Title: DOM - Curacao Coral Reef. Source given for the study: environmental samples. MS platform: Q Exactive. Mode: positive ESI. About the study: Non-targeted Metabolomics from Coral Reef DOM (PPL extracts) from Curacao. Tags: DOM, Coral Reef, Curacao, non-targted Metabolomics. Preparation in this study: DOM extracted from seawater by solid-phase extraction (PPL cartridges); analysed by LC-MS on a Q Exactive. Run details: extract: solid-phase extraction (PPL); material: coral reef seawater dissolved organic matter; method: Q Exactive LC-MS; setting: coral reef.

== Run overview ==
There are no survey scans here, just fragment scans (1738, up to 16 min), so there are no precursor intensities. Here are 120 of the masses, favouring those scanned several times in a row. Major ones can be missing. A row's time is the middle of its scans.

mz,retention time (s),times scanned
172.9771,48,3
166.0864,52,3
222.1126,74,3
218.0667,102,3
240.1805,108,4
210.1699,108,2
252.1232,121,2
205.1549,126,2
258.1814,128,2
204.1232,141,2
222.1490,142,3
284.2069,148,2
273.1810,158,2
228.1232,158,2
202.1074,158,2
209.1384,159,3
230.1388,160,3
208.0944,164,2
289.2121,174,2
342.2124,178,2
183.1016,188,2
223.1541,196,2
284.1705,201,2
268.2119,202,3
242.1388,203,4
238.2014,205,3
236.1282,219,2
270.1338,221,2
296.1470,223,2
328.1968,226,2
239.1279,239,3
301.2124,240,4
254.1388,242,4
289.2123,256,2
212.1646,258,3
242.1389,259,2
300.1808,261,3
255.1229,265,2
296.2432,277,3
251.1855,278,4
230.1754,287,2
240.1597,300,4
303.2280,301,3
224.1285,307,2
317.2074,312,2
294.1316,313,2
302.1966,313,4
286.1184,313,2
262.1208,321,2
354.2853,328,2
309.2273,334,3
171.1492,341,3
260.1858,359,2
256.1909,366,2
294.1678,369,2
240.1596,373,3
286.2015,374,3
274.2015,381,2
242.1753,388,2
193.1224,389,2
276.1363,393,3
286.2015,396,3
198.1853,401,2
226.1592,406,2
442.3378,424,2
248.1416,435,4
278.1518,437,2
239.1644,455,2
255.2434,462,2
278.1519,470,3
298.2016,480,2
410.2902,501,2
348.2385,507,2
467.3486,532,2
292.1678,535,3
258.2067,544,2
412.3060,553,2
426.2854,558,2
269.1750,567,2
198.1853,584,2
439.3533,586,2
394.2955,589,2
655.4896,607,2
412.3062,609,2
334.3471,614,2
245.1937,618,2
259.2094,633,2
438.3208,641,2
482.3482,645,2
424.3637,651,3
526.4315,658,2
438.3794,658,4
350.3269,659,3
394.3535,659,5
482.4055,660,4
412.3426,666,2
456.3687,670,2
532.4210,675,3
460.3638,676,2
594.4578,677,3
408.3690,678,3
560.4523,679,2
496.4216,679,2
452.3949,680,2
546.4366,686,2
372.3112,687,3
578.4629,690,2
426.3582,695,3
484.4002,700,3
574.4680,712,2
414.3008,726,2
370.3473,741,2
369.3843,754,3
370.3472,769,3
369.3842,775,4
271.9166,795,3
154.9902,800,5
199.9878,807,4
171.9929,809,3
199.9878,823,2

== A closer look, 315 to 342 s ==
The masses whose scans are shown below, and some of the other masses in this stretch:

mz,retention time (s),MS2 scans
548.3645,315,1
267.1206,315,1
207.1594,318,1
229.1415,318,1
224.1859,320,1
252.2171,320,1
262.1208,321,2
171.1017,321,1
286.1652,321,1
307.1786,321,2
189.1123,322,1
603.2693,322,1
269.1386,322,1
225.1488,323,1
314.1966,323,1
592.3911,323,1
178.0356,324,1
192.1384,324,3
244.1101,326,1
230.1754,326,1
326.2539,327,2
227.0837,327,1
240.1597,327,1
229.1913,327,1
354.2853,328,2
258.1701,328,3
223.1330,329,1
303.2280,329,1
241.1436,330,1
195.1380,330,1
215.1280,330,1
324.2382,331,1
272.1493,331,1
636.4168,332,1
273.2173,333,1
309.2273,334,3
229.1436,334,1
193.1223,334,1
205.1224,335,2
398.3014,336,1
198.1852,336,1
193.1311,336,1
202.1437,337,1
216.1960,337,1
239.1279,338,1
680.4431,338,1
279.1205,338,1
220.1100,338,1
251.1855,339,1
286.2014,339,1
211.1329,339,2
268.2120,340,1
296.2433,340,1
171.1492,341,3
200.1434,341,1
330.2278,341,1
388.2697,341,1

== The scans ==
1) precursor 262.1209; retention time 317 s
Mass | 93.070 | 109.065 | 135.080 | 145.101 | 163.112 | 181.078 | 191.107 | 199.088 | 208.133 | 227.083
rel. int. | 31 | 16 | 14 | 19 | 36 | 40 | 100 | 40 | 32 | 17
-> Ion formula probably C12H21ClNO3+. Estimated probability 0.84.
Peak formulas, by exact mass:
227.083 C12H16ClO2+
208.133 C12H18NO2+
199.088 C11H16ClO+
181.078 C11H14Cl+
163.112 C11H15O+
145.101 C11H13+
135.080 C9H11O+
109.065 C7H9O+
93.070 C7H9+

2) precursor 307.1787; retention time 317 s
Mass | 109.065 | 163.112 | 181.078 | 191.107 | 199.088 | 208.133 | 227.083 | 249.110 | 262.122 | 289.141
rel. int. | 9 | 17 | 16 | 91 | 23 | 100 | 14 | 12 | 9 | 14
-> By mass alone: 163.112 C11H15O+, 109.065 C7H9O+.

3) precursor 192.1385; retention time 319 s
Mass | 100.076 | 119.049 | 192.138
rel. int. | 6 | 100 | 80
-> Level 2: DEET | C12H17NO | [M+H]+ | CCN(CC)C(=O)c1cccc(C)c1.
Peak formulas, by exact mass:
192.138 C12H18NO+ (precursor)
119.049 C8H7O+ (piece *C(=O)c1cccc(C)c1)
100.076 C5H10NO+ (piece *C(=O)N(CC)CC)

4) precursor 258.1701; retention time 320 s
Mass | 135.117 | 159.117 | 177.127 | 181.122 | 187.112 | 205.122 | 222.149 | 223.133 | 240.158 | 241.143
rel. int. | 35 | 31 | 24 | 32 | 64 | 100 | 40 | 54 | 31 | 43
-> Composition C13H24NO4+; not identified further. Estimated probability 1.00.
Peak formulas, by exact mass:
241.143 C13H21O4+
240.158 C13H22NO3+
223.133 C13H19O3+
222.149 C13H20NO2+
205.122 C13H17O2+
187.112 C13H15O+
181.122 C11H17O2+
177.127 C12H17O+
159.117 C12H15+
135.117 C10H15+

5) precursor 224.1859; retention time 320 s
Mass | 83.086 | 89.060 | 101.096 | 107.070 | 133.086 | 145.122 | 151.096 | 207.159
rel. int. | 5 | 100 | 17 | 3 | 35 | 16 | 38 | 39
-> Best structure, with high confidence: Triethylene glycol monobutyl ether, CCCCOCCOCCOCCO (C10H22O4, [M+NH4]+). Estimated probability 0.96. Likely class: Organooxygen compounds.
Possible structures for C10H22O4 [M+NH4]+ (probability):
0.96 Triethylene glycol monobutyl ether, CCCCOCCOCCOCCO
0.04 none of these
Peak formulas, by exact mass:
207.159 C10H23O4+
151.096 C6H15O4+ (piece *OCCOCCOCCO)
145.122 C8H17O2+ (piece *CCOCCOCCCC)
101.096 C6H13O+ (piece *CCOCCCC)
89.060 C4H9O2+ (piece *CCOCCO)
83.086 C6H11+

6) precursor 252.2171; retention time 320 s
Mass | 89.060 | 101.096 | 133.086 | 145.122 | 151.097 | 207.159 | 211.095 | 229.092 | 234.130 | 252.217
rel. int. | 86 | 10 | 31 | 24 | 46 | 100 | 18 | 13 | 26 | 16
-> Ion C12H30NO4+, likely [M+NH4]+ of C12H26O4; structure open. Estimated probability 0.90. Likely class: Organooxygen compounds.
Peak formulas, by exact mass:
252.217 C12H30NO4+ (precursor)
207.159 C10H23O4+
151.097 C6H15O4+
133.086 C6H13O3+
101.096 C6H13O+
89.060 C4H9O2+

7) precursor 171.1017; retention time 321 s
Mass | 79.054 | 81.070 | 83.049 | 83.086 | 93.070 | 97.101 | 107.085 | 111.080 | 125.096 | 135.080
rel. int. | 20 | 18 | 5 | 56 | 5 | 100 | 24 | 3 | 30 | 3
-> Composition C9H15O3+; not identified further. Estimated probability 1.00.
Peak formulas, by exact mass:
125.096 C8H13O+
107.085 C8H11+
97.101 C7H13+
93.070 C7H9+
83.086 C6H11+
83.049 C5H7O+
81.070 C6H9+
79.054 C6H7+

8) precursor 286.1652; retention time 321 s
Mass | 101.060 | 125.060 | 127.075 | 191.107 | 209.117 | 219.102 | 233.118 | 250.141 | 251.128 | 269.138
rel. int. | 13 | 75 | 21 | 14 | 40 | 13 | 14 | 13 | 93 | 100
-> Ion C14H24NO5+, likely [M+NH4]+ of C14H20O5; structure open. Estimated probability 0.97.
Possible structures for C14H20O5 [M+NH4]+ (probability):
0.47 CC1(C2CCC(C3(C)CCC(=O)O3)O2)CCC(=O)O1
0.53 none of these
Peak formulas, by exact mass:
269.138 C14H21O5+
251.128 C14H19O4+
219.102 C13H15O3+
209.117 C12H17O3+
191.107 C12H15O2+
127.075 C7H11O2+
125.060 C7H9O2+
101.060 C5H9O2+

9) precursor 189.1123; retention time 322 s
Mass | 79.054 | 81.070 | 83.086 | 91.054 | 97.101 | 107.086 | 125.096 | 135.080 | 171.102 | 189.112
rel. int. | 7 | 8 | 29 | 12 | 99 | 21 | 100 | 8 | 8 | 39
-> Neutral formula C9H16O4 ([M+H]+); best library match Azelaic acid, SMILES O=C(O)CCCCCCCC(=O)O. Shorthand FA 9:1;O2.
Peak formulas, by exact mass:
189.112 C9H17O4+ (precursor)
171.102 C9H15O3+
135.080 C9H11O+
125.096 C8H13O+
107.086 C8H11+
97.101 C7H13+
91.054 C7H7+
83.086 C6H11+
81.070 C6H9+
79.054 C6H7+

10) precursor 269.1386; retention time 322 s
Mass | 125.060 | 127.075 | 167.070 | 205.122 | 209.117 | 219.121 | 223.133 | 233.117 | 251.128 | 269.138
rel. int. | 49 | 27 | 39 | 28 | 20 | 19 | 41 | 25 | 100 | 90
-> Elutes with scan 8, and together they fit one molecule, C14H20O5, as [M+NH4]+ there and [M+H]+ here. That would make the ion C14H21O5+.
Peak formulas, by exact mass:
269.138 C14H21O5+ (precursor)
251.128 C14H19O4+
233.117 C14H17O3+
223.133 C13H19O3+
209.117 C12H17O3+
205.122 C13H17O2+
167.070 C9H11O3+
127.075 C7H11O2+
125.060 C7H9O2+

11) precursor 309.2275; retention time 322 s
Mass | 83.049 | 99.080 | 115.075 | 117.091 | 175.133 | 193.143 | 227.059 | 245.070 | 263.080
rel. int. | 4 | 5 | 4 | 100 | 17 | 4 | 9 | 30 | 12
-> Ion C15H33O6+, likely [M+H]+ of C15H32O6; structure open. Estimated probability 0.99.
Possible structures for C15H32O6 [M+H]+ (probability):
0.09 OCCCOCCCOCCCOCCCOCCCO
0.06 PPG (5), CC(O)COC(C)COC(C)COC(C)COC(C)CO
0.85 none of these
Peak formulas, by exact mass:
175.133 C9H19O3+
117.091 C6H13O2+
115.075 C6H11O2+
99.080 C6H11O+

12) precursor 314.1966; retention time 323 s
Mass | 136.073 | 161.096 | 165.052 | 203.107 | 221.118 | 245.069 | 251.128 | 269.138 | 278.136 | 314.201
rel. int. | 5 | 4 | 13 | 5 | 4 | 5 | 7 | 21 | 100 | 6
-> Ion formula probably C16H28NO5+. The call may need more than this one scan. Some main peaks are unassigned, so the spectrum may be mixed.

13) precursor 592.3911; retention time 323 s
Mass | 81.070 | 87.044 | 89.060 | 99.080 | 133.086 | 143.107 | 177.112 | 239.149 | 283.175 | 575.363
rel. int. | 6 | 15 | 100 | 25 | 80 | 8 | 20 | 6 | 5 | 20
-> Level 3: related to the [M+NH4]+ ion of dodecaethylene glycol, OCCOCCOCCOCCOCCOCCOCCOCCOCCOCCOCCOCCO, with +C2H4 (+28.0313 Da). That gives C26H54O13 ([M+NH4]+). The link is tentative.
Peak formulas, by exact mass:
575.363 C26H55O13+
177.112 C8H17O4+
133.086 C6H13O3+
89.060 C4H9O2+
87.044 C4H7O2+

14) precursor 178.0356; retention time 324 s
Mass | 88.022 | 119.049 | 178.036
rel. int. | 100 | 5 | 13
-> Composition C6H12NOS2+; not identified further. Estimated probability 0.97.
Peak formulas, by exact mass:
178.036 C6H12NOS2+ (precursor)
88.022 C3H6NS+

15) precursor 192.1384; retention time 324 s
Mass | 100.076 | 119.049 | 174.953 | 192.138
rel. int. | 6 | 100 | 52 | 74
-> Composition C12H18NO+; not identified further. Estimated probability 1.00.
Peak formulas, by exact mass:
192.138 C12H18NO+ (precursor)
119.049 C8H7O+
100.076 C5H10NO+

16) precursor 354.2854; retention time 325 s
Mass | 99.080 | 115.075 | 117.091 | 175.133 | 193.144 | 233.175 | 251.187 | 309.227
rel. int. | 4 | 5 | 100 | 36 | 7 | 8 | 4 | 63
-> Ion C17H40NO6+, likely [M+NH4]+ of C17H36O6; structure open. Estimated probability 0.98. Likely class: Organooxygen compounds.
Possible structures for C17H36O6 [M+NH4]+ (probability):
0.43 CCOCC(C)OCC(C)OCC(C)OCC(C)OCC(C)O
0.11 CCOC(C)COC(C)COC(C)COC(C)COC(C)CO
0.03 CCOCCCOCCCOCCCOCCCOCCCO (in silico)
0.43 none of these
Peak formulas, by exact mass:
309.227 C15H33O6+
193.144 C9H21O4+
175.133 C9H19O3+
117.091 C6H13O2+
115.075 C6H11O2+

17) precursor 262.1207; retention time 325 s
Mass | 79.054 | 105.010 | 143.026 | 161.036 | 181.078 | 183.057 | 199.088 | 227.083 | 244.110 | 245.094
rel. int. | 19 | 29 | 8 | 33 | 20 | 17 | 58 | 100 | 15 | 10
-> Ion formula probably C12H21ClNO3+. A better scan would help confirm this. Estimated probability 0.76.
Peak formulas, by exact mass:
245.094 C12H18ClO3+
244.110 C12H19ClNO2+
227.083 C12H16ClO2+
199.088 C11H16ClO+
183.057 C10H12ClO+
181.078 C11H14Cl+
161.036 C7H10ClO2+
143.026 C7H8ClO+
105.010 C4H6ClO+
79.054 C6H7+

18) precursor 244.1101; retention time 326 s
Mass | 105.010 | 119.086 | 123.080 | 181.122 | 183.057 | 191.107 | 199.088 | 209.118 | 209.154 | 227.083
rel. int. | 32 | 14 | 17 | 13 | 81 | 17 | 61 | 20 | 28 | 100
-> Ion formula probably C12H19ClNO2+. Estimated probability 0.84.
Peak formulas, by exact mass:
227.083 C12H16ClO2+
199.088 C11H16ClO+
183.057 C10H12ClO+
181.122 C11H17O2+
123.080 C8H11O+
119.086 C9H11+
105.010 C4H6ClO+

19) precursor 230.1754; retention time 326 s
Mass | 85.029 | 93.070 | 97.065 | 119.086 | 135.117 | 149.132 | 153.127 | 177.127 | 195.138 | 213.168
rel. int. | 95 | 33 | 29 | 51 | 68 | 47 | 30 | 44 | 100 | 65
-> Ion C12H24NO3+, likely [M+NH4]+ of C12H20O3; structure open. Estimated probability 0.96.
Peak formulas, by exact mass:
195.138 C12H19O2+
177.127 C12H17O+
153.127 C10H17O+
149.132 C11H17+
135.117 C10H15+
119.086 C9H11+
97.065 C6H9O+
93.070 C7H9+
85.029 C4H5O2+

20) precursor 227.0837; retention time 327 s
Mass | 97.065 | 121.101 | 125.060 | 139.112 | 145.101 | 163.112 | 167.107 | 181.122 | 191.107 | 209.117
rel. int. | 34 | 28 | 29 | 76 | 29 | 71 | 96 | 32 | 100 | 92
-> Ion formula probably C12H16ClO2+. Another ion of the same compound would help confirm this. Estimated probability 0.81.
Peak formulas, by exact mass:
191.107 C12H15O2+
167.107 C10H15O2+
163.112 C11H15O+
145.101 C11H13+
139.112 C9H15O+
125.060 C7H9O2+
97.065 C6H9O+

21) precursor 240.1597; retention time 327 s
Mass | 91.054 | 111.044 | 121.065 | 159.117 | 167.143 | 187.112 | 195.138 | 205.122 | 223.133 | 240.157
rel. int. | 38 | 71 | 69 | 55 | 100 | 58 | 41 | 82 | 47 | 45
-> Composition C13H22NO3+; not identified further. Estimated probability 0.99.
Peak formulas, by exact mass:
240.157 C13H22NO3+ (precursor)
223.133 C13H19O3+
205.122 C13H17O2+
195.138 C12H19O2+
187.112 C13H15O+
167.143 C11H19O+
159.117 C12H15+
121.065 C8H9O+
111.044 C6H7O2+
91.054 C7H7+

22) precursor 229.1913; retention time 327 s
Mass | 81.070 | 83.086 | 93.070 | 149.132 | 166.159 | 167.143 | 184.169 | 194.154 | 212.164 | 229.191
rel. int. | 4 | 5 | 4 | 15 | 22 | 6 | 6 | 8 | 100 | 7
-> Composition C12H25N2O2+; not identified further. Estimated probability 1.00.
Possible structures (probability):
0.44 Dodecanediamide, NC(=O)CCCCCCCCCCC(N)=O as [M+H]+
0.06 2,9-dimethyldecanediamide, CC(CCCCCCC(C)C(N)=O)C(N)=O as [M+H]+
0.04 azacyclotridecane-2,13-dione, O=C1CCCCCCCCCCC(=O)N1 as [M+NH4]+
0.46 none of these
Peak formulas, by exact mass:
229.191 C12H25N2O2+ (precursor)
212.164 C12H22NO2+
194.154 C12H20NO+
184.169 C11H22NO+
167.143 C11H19O+
166.159 C11H20N+
149.132 C11H17+
83.086 C6H11+
81.070 C6H9+

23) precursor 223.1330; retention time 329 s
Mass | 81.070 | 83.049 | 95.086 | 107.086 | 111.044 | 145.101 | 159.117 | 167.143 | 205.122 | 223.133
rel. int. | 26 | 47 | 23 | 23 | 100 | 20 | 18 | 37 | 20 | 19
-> Composition C13H19O3+; not identified further. Estimated probability 1.00.
Peak formulas, by exact mass:
223.133 C13H19O3+ (precursor)
205.122 C13H17O2+
167.143 C11H19O+
159.117 C12H15+
145.101 C11H13+
111.044 C6H7O2+
107.086 C8H11+
95.086 C7H11+
83.049 C5H7O+
81.070 C6H9+

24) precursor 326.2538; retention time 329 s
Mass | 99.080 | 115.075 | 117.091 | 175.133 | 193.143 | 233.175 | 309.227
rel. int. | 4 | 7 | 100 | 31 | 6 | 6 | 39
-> [M+NH4]+ of C15H32O6; a weak lead is PPG (5), CC(O)COC(C)COC(C)COC(C)COC(C)CO or something close to it. Estimated probability 0.57. Likely class: Organooxygen compounds.
Possible structures for C15H32O6 [M+NH4]+ (probability):
0.33 PPG (5), CC(O)COC(C)COC(C)COC(C)COC(C)CO
0.22 OCCCOCCCOCCCOCCCOCCCO
0.06 CC(O)COCC(C)OCC(C)OCC(C)OCC(C)O (in silico)
0.04 CC(O)COC(C)COCC(C)OCC(C)OCC(C)O
0.03 CC(O)COCC(C)OC(C)COCC(C)OC(C)CO
0.32 none of these
Peak formulas, by exact mass:
309.227 C15H33O6+
233.175 C12H25O4+
193.143 C9H21O4+
175.133 C9H19O3+
117.091 C6H13O2+
115.075 C6H11O2+
99.080 C6H11O+

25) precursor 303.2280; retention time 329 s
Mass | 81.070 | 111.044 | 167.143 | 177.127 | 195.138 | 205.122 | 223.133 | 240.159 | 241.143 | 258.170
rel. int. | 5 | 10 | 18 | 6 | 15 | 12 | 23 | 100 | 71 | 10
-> Tentative formulas, best first: C15H31N2O4+, score 0.15. Losses from the precursor: C2H7N to 258.170. By mass alone: 167.143 C11H19O+, 111.044 C6H7O2+.

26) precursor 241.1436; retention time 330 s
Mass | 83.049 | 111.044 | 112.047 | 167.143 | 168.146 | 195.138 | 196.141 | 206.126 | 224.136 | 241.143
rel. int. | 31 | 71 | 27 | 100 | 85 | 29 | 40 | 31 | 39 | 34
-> Composition C13H21O4+; not identified further. Estimated probability 0.94.
Peak formulas, by exact mass:
241.143 C13H21O4+ (precursor)
195.138 C12H19O2+
167.143 C11H19O+
111.044 C6H7O2+
83.049 C5H7O+

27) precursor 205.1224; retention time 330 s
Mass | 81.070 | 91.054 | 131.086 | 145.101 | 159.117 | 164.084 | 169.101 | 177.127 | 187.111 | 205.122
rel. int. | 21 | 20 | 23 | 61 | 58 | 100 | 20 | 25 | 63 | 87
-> Composition C13H17O2+; not identified further. Estimated probability 1.00.
Peak formulas, by exact mass:
205.122 C13H17O2+ (precursor)
187.111 C13H15O+
177.127 C12H17O+
169.101 C13H13+
164.084 C10H12O2+•
159.117 C12H15+
145.101 C11H13+
131.086 C10H11+
91.054 C7H7+
81.070 C6H9+

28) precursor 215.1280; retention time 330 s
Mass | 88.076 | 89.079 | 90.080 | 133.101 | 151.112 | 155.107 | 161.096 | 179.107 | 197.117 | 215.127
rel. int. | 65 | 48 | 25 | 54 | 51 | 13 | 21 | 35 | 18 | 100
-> Composition C11H19O4+; not identified further. Estimated probability 1.00.
Peak formulas, by exact mass:
215.127 C11H19O4+ (precursor)
197.117 C11H17O3+
179.107 C11H15O2+
161.096 C11H13O+
155.107 C9H15O2+
151.112 C10H15O+
133.101 C10H13+

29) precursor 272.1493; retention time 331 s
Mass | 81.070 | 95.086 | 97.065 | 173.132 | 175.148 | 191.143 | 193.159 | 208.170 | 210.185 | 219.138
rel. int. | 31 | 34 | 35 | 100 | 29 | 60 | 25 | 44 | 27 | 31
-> Composition C13H22NO5+; not identified further. A better scan would help confirm this. Estimated probability 0.95.
Peak formulas, by exact mass:
97.065 C6H9O+
95.086 C7H11+
81.070 C6H9+

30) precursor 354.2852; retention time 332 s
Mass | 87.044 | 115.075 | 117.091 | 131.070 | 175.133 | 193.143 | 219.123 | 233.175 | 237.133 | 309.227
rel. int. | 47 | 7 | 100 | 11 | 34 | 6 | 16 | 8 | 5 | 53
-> Ion C17H40NO6+, likely [M+NH4]+ of C17H36O6; structure open. Estimated probability 0.94. Likely class: Organooxygen compounds.
Possible structures for C17H36O6 [M+NH4]+ (probability):
0.43 CCOCC(C)OCC(C)OCC(C)OCC(C)OCC(C)O
0.11 CCOC(C)COC(C)COC(C)COC(C)COC(C)CO
0.03 CCOCCCOCCCOCCCOCCCOCCCO (in silico)
0.43 none of these
Peak formulas, by exact mass:
309.227 C15H33O6+
193.143 C9H21O4+
175.133 C9H19O3+
131.070 C6H11O3+
117.091 C6H13O2+
115.075 C6H11O2+
87.044 C4H7O2+

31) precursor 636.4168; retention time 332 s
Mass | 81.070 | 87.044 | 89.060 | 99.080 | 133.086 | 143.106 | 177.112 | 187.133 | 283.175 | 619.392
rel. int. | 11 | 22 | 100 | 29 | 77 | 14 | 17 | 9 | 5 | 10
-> Ion C28H62NO14+, likely [M+NH4]+ of C28H58O14; structure open. Estimated probability 0.99.
Peak formulas, by exact mass:
619.392 C28H59O14+
283.175 C12H27O7+
187.133 C10H19O3+
177.112 C8H17O4+
143.106 C8H15O2+
133.086 C6H13O3+
99.080 C6H11O+
89.060 C4H9O2+
87.044 C4H7O2+
81.070 C6H9+

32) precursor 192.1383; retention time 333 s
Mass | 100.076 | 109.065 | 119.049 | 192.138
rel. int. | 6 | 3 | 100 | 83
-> DEET, C12H17NO, [M+H]+, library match (level 2). SMILES CCN(CC)C(=O)c1cccc(C)c1. Class: Benzenoids > Benzene and substituted derivatives.
Peak formulas, by exact mass:
192.138 C12H18NO+ (precursor)
119.049 C8H7O+ (piece *C(=O)c1cccc(C)c1)
109.065 C7H9O+
100.076 C5H10NO+ (piece *C(=O)N(CC)CC)

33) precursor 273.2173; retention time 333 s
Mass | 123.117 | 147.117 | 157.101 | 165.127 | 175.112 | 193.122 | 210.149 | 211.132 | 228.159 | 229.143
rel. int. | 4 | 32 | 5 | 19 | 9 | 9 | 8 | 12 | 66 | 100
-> Losses from the precursor: C2H7N to 228.159. By mass alone: 165.127 C11H17O+.

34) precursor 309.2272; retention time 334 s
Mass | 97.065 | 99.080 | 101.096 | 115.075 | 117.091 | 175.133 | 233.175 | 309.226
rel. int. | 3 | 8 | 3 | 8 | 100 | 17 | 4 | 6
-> Composition C15H33O6+; not identified further. Estimated probability 1.00.
Peak formulas, by exact mass:
309.226 C15H33O6+ (precursor)
233.175 C12H25O4+
175.133 C9H19O3+
117.091 C6H13O2+
115.075 C6H11O2+
99.080 C6H11O+

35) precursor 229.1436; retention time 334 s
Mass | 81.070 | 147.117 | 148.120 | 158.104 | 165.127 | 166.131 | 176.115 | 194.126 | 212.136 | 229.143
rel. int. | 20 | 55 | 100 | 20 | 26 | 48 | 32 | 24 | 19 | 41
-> Ion C12H21O4+, likely [M+H]+ of C12H20O4; structure open. Some main peaks are unassigned, so the spectrum may be mixed.

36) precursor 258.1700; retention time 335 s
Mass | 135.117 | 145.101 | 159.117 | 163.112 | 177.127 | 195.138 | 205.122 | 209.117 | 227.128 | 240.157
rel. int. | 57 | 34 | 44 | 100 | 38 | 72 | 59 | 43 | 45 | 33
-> Composition C13H24NO4+; not identified further. Estimated probability 0.99.
Peak formulas, by exact mass:
227.128 C12H19O4+
209.117 C12H17O3+
205.122 C13H17O2+
195.138 C12H19O2+
177.127 C12H17O+
163.112 C11H15O+
159.117 C12H15+
145.101 C11H13+
135.117 C10H15+

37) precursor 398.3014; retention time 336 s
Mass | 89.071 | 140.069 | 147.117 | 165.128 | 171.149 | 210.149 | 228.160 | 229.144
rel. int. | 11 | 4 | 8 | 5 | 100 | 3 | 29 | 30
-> Ion formula probably C21H40N3O4+. Estimated probability 0.57.
Peak formulas, by exact mass:
229.144 C12H21O4+
228.160 C12H22NO3+
171.149 C9H19N2O+
165.128 C11H17O+
147.117 C11H15+
89.071 C3H9N2O+

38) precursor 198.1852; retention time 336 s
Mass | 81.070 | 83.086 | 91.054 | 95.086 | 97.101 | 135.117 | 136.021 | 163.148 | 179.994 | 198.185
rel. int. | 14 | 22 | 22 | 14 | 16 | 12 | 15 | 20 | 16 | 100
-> Composition C12H24NO+; not identified further. Estimated probability 1.00.
Peak formulas, by exact mass:
198.185 C12H24NO+ (precursor)
163.148 C12H19+
135.117 C10H15+
97.101 C7H13+
95.086 C7H11+
91.054 C7H7+
83.086 C6H11+
81.070 C6H9+

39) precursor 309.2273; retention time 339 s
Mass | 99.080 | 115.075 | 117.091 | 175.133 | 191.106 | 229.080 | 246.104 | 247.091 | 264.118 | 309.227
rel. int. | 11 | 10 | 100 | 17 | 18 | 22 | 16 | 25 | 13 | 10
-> Ion C15H33O6+, likely [M+H]+ of C15H32O6; structure open. Estimated probability 0.74.
Possible structures for C15H32O6 [M+H]+ (probability):
0.31 PPG (5), CC(O)COC(C)COC(C)COC(C)COC(C)CO
0.09 CC(O)COC(C)COCC(C)OCC(C)OCC(C)O
0.05 CC(O)COCC(C)OC(C)COCC(C)OC(C)CO
0.55 none of these
Peak formulas, by exact mass:
309.227 C15H33O6+ (precursor)
175.133 C9H19O3+
117.091 C6H13O2+
115.075 C6H11O2+
99.080 C6H11O+

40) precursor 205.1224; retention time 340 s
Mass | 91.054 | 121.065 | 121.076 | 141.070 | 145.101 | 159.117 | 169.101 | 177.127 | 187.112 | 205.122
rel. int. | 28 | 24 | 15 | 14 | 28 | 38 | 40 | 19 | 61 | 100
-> Composition C13H17O2+; not identified further. Estimated probability 0.98.
Peak formulas, by exact mass:
205.122 C13H17O2+ (precursor)
187.112 C13H15O+
177.127 C12H17O+
169.101 C13H13+
159.117 C12H15+
145.101 C11H13+
141.070 C11H9+
121.065 C8H9O+
91.054 C7H7+

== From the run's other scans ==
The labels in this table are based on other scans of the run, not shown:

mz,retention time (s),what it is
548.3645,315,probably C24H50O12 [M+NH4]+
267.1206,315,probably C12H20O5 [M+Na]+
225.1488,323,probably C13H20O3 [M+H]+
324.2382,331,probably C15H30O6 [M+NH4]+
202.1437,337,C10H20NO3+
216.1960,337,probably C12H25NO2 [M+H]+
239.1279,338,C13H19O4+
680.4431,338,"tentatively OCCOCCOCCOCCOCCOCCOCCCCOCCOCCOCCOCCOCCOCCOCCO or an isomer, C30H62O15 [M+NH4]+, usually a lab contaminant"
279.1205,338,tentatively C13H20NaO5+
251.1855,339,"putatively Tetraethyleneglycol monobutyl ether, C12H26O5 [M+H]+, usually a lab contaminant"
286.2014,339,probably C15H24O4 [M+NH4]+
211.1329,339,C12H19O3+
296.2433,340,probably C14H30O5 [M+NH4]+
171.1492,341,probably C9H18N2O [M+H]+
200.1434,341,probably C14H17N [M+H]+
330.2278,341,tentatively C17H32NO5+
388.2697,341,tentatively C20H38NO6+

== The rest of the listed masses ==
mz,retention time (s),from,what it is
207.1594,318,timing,"probably [M+H]+ of the molecule that gives 224.1859 (Triethylene glycol monobutyl ether), usually a lab contaminant"
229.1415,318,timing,"probably [M+Na]+ of the molecule that gives 224.1859 (Triethylene glycol monobutyl ether), usually a lab contaminant"
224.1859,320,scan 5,"Triethylene glycol monobutyl ether, C10H22O4 [M+NH4]+, usually a lab contaminant"
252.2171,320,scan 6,probably C12H26O4 [M+NH4]+
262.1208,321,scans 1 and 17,tentatively C12H21ClNO3+
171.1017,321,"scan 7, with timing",probably [M+H-H2O]+ of the molecule that gives 189.1123 (putatively Azelaic acid)
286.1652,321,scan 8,probably C14H20O5 [M+NH4]+
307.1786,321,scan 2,unknown
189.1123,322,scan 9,"putatively Azelaic acid, C9H16O4 [M+H]+"
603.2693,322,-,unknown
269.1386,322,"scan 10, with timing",probably [M+H]+ of the molecule that gives 286.1652 (C14H20O5)
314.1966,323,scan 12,tentatively C16H28NO5+ (the spectrum may be mixed)
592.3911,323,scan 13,probably C26H54O13 [M+NH4]+
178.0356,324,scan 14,C6H12NOS2+
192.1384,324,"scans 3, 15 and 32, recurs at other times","putatively DEET, C12H17NO [M+H]+ (perhaps background, or a peak's tail)"
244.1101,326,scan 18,tentatively C12H19ClNO2+
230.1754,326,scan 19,probably C12H20O3 [M+NH4]+
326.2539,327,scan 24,"tentatively PPG (5) or an isomer, C15H32O6 [M+NH4]+, usually a lab contaminant"
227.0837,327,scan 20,tentatively C12H16ClO2+
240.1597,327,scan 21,C13H22NO3+
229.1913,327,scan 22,C12H25N2O2+
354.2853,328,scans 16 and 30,probably C17H36O6 [M+NH4]+
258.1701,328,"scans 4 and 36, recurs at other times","C13H24NO4+ (perhaps background, or a peak's tail)"
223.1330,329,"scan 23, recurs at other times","C13H19O3+ (perhaps background, or a peak's tail)"
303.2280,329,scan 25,unknown
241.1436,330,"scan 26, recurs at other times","C13H21O4+ (perhaps background, or a peak's tail)"
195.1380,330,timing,probably [M+H-H2O]+ of the molecule that gives 230.1754 (C12H20O3)
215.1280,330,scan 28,C11H19O4+
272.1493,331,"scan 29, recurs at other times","probably C13H22NO5+ (perhaps background, or a peak's tail)"
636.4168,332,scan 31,probably C28H58O14 [M+NH4]+
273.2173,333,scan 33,unknown
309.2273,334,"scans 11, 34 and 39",probably C15H32O6 [M+H]+
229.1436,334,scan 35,probably C12H20O4 [M+H]+ (the spectrum may be mixed)
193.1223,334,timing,probably [M+H-2H2O]+ of the molecule that gives 229.1436 (C12H20O4)
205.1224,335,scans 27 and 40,C13H17O2+
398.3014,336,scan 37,tentatively C21H40N3O4+
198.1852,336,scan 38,C12H24NO+
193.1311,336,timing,probably [M+Na]+ of the molecule that gives 171.1492 (C9H18N2O)
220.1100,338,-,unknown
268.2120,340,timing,"probably [M+NH4]+ of the molecule that gives 251.1855 (putatively Tetraethyleneglycol monobutyl ether), usually a lab contaminant"

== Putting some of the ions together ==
- At 320 s, 3 masses probably come from one molecule, Triethylene glycol monobutyl ether (C10H22O4), usually a lab contaminant: 224.1859 [M+NH4]+, 207.1594 [M+H]+ and 229.1415 [M+Na]+.
- At 321 s, 2 masses probably come from one molecule, C14H20O5: 286.1652 [M+NH4]+ and 269.1386 [M+H]+.
- At 322 s, 2 masses probably come from one molecule, putatively Azelaic acid (C9H16O4): 189.1123 [M+H]+ and 171.1017 [M+H-H2O]+.
- At 326 s, 2 masses probably come from one molecule, C12H20O3: 230.1754 [M+NH4]+ and 195.1380 [M+H-H2O]+.
- At 334 s, 2 masses probably come from one molecule, C12H20O4: 229.1436 [M+H]+ and 193.1223 [M+H-2H2O]+.
- At 339 s, 2 masses probably come from one molecule, putatively Tetraethyleneglycol monobutyl ether (C12H26O5), usually a lab contaminant: 251.1855 [M+H]+ and 268.2120 [M+NH4]+.
- At 341 s, 2 masses probably come from one molecule, C9H18N2O: 171.1492 [M+H]+ and 193.1311 [M+Na]+.